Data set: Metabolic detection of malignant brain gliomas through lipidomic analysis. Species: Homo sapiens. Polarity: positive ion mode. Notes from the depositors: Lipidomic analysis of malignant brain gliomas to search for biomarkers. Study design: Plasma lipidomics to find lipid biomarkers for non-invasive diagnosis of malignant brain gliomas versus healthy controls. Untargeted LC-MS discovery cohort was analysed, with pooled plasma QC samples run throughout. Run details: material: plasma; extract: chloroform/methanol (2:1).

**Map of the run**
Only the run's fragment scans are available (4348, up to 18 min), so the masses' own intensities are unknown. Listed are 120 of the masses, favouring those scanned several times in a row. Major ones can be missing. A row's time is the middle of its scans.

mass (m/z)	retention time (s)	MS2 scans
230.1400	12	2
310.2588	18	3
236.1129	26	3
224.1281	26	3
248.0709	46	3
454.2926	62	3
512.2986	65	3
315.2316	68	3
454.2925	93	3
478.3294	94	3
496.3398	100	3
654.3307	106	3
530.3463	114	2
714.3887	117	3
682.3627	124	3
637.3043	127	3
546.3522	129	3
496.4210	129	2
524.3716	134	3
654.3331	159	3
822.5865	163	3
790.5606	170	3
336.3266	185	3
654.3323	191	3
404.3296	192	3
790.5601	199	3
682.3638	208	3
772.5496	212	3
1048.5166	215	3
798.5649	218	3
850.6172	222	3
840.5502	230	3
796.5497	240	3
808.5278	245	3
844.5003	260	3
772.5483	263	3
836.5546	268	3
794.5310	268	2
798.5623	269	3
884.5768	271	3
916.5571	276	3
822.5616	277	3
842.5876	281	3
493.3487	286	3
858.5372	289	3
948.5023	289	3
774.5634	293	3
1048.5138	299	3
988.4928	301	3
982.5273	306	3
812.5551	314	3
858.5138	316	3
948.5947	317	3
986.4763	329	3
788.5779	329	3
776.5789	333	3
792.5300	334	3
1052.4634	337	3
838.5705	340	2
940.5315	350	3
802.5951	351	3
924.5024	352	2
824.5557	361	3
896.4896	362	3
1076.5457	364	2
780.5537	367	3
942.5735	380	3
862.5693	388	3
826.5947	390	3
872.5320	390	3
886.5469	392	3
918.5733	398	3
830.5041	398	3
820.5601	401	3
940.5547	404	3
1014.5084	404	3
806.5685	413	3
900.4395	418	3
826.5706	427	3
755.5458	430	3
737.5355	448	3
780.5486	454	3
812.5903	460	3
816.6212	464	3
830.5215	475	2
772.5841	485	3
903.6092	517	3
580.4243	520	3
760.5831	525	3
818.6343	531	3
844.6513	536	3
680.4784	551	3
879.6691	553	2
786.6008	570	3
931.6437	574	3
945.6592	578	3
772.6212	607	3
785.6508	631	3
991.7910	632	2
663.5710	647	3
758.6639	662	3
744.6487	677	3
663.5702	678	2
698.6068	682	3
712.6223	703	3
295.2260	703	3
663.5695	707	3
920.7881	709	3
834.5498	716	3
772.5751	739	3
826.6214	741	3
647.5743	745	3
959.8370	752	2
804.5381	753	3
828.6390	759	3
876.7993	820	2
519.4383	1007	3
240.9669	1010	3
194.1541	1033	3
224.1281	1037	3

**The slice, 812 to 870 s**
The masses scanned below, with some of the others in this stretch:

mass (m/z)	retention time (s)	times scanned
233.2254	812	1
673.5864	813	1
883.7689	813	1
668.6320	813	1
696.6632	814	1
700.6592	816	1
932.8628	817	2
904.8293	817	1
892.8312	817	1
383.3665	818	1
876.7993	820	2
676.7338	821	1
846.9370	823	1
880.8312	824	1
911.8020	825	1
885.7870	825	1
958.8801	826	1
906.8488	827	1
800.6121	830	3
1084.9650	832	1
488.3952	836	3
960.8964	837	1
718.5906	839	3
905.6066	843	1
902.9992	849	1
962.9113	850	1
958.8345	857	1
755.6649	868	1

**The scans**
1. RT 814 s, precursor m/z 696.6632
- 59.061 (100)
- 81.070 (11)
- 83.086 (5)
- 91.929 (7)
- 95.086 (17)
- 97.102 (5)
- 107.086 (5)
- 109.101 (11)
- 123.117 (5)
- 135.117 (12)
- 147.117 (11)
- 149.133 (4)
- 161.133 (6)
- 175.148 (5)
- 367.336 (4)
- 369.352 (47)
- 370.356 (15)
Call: The ion is C47H86NO2+.

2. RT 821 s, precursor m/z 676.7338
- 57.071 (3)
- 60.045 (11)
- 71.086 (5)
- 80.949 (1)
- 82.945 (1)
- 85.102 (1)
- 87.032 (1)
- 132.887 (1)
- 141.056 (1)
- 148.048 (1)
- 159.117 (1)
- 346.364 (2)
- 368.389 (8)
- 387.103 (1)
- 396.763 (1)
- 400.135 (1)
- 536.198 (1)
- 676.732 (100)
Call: Ranked ion formulas (unconfirmed): C46H94NO+ 0.56. Assuming C46H94NO+: assigned ions: 368.389 C24H50NO+, 85.102 C6H13+, 71.086 C5H11+, 57.071 C4H9+.

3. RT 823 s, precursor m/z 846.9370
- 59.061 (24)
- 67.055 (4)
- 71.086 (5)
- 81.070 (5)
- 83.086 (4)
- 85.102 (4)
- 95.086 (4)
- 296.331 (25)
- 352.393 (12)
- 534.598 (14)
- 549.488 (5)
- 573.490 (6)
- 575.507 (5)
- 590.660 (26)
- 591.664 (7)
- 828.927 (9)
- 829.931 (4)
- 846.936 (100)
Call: Losses from the precursor: H2O to 828.927. Small ions: 95.086 C7H11+, 85.102 C6H13+, 83.086 C6H11+, 81.070 C6H9+, 71.086 C5H11+, 67.055 C5H7+, 59.061 C2H7N2+.

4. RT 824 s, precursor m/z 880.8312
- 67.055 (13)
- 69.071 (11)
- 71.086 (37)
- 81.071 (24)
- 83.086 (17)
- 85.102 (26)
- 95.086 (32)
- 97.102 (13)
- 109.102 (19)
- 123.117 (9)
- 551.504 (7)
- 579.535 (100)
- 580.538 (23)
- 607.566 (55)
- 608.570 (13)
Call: triacylglycerol; TG 52:0; C55H106O6; [M+NH4]+.
Peak formulas, by exact mass: 67.055 C5H7+ | 69.071 C5H9+ | 71.086 C5H11+ | 81.071 C6H9+ | 83.086 C6H11+ | 85.102 C6H13+ | 95.086 C7H11+ | 97.102 C7H13+ | 109.102 C8H13+ | 123.117 C9H15+ | 551.504 C35H67O4+ | 579.535 C37H71O4+ | 607.566 C39H75O4+

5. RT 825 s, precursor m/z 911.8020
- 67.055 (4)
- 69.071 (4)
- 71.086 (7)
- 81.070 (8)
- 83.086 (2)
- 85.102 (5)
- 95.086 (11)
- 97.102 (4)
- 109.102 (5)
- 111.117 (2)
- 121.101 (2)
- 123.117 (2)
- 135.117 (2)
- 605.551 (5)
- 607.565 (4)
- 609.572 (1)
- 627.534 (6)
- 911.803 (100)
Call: Likely formula C57H108O6 ([M+Na]+, ion C57H108NaO6+). Confidence 0.76. Class: Glycerolipids.
Peak formulas, by exact mass: 67.055 C5H7+ | 69.071 C5H9+ | 71.086 C5H11+ | 81.070 C6H9+ | 83.086 C6H11+ | 85.102 C6H13+ | 95.086 C7H11+ | 97.102 C7H13+ | 109.102 C8H13+ | 111.117 C8H15+ | 121.101 C9H13+ | 123.117 C9H15+ | 135.117 C10H15+ | 627.534 C39H72NaO4+ | 911.803 C57H108NaO6+ (precursor)

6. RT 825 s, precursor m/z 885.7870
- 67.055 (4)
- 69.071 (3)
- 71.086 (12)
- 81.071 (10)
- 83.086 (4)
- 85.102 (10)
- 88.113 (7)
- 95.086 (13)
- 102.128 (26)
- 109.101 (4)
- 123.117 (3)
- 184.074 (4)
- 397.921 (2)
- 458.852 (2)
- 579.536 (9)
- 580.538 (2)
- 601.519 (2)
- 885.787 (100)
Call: Appears at about the same time as scan 4, and together they fit one molecule, C55H106O6, as [M+NH4]+ there and [M+Na]+ here. The ion is then C55H106NaO6+.
Peak formulas, by exact mass: 67.055 C5H7+ | 69.071 C5H9+ | 71.086 C5H11+ | 81.071 C6H9+ | 83.086 C6H11+ | 85.102 C6H13+ | 95.086 C7H11+ | 109.101 C8H13+ | 123.117 C9H15+ | 601.519 C37H70NaO4+ | 885.787 C55H106NaO6+ (precursor)

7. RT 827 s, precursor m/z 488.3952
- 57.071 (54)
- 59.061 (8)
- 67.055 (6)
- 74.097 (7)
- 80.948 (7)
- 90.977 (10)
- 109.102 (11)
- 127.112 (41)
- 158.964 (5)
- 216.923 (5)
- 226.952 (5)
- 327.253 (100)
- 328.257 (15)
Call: Ion formula probably C27H54NO6+.
Peak formulas, by exact mass: 57.071 C4H9+ | 67.055 C5H7+ | 109.102 C8H13+ | 127.112 C8H15O+ | 327.253 C19H35O4+ loss of C8H19NO2

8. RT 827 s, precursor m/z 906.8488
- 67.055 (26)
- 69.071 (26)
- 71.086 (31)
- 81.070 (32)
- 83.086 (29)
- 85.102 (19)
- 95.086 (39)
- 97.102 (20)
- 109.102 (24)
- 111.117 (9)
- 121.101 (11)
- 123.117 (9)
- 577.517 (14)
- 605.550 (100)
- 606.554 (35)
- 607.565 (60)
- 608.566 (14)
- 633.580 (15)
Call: Appears at about the same time as scan 5, and together they fit one molecule, C57H108O6, as [M+Na]+ there and [M+NH4]+ here. Level 3: TG 54:1 | C57H108O6 | [M+NH4]+.
Peak formulas, by exact mass: 67.055 C5H7+ | 69.071 C5H9+ | 71.086 C5H11+ | 81.070 C6H9+ | 83.086 C6H11+ | 85.102 C6H13+ | 95.086 C7H11+ | 97.102 C7H13+ | 109.102 C8H13+ | 111.117 C8H15+ | 121.101 C9H13+ | 123.117 C9H15+ | 577.517 C37H69O4+ | 605.550 C39H73O4+ | 607.565 C39H75O4+ | 633.580 C41H77O4+

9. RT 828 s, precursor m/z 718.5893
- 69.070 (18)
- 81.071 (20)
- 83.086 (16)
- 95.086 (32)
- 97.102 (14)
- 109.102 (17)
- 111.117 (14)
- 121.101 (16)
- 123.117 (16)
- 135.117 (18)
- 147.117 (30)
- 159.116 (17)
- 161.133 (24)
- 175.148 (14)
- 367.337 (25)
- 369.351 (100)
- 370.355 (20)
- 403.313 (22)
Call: Ion formula probably C45H81ClNO3+. Confidence 0.53.
Peak formulas, by exact mass: 69.070 C5H9+ | 81.071 C6H9+ | 83.086 C6H11+ | 95.086 C7H11+ | 97.102 C7H13+ | 109.102 C8H13+ | 111.117 C8H15+ | 121.101 C9H13+ | 123.117 C9H15+ | 135.117 C10H15+ | 147.117 C11H15+ | 159.116 C12H15+ | 161.133 C12H17+ | 175.148 C13H19+ | 367.337 C27H43+ | 369.351 C27H45+ | 403.313 C27H44Cl+

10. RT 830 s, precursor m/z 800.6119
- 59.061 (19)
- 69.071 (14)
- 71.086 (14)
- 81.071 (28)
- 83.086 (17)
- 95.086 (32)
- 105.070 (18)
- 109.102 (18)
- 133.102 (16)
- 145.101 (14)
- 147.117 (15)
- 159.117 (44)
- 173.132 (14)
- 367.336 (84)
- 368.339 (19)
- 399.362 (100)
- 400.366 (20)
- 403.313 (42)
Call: Small ions: 159.117 C12H15+, 147.117 C11H15+, 145.101 C11H13+, 133.102 C10H13+, 109.102 C8H13+, 105.070 C8H9+, 95.086 C7H11+, 83.086 C6H11+, 81.071 C6H9+, 71.086 C5H11+, 69.071 C5H9+, 59.061 C2H7N2+.

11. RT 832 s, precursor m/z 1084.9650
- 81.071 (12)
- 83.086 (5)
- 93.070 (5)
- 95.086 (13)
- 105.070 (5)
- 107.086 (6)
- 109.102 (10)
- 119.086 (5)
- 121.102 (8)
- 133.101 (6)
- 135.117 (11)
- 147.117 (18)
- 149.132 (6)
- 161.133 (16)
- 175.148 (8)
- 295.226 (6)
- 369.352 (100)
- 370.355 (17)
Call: Small ions: 161.133 C12H17+, 149.132 C11H17+, 147.117 C11H15+, 135.117 C10H15+, 133.101 C10H13+, 121.102 C9H13+, 109.102 C8H13+, 107.086 C8H11+, 105.070 C8H9+, 95.086 C7H11+, 93.070 C7H9+, 81.071 C6H9+.

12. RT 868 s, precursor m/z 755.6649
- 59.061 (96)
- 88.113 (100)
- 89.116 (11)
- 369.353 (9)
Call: Small ions: 88.113 C5H14N+, 59.061 C2H7N2+. Ranked ion formulas (unconfirmed): C48H87N2O4+ 0.21.

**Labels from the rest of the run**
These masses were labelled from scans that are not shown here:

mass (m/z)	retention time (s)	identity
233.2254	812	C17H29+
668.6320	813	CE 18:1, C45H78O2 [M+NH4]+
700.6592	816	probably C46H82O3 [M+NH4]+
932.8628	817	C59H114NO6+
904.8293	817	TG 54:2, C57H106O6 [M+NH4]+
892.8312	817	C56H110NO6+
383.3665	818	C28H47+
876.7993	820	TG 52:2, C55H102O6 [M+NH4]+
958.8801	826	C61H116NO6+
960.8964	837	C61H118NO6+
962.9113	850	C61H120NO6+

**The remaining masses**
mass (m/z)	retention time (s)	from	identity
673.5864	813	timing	probably [M+Na]+ of the molecule that gives 668.6320 (CE 18:1)
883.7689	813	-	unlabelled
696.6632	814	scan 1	probably C47H86NO2+
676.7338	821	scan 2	unlabelled
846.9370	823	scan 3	unlabelled
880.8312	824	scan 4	TG 52:0, C55H106O6 [M+NH4]+
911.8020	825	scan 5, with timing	probably [M+Na]+ of the molecule that gives 906.8488 (TG 54:1)
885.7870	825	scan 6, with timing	probably [M+Na]+ of the molecule that gives 880.8312 (TG 52:0)
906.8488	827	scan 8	TG 54:1, C57H108O6 [M+NH4]+
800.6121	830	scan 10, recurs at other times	unlabelled (perhaps background, or a peak's tail)
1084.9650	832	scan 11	unlabelled
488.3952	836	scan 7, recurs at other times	tentatively C27H54NO6+ (perhaps background, or a peak's tail)
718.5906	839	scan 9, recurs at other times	tentatively C45H81ClNO3+ (perhaps background, or a peak's tail)
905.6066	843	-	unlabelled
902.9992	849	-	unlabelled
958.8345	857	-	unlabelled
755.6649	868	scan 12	unlabelled

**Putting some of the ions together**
- At 813 s, 2 masses probably come from one molecule, CE 18:1 (C45H78O2): 668.6320 [M+NH4]+ and 673.5864 [M+Na]+.
- At 824 s, 2 masses probably come from one molecule, TG 52:0 (C55H106O6): 880.8312 [M+NH4]+ and 885.7870 [M+Na]+.
- At 827 s, 2 masses probably come from one molecule, TG 54:1 (C57H108O6): 906.8488 [M+NH4]+ and 911.8020 [M+Na]+.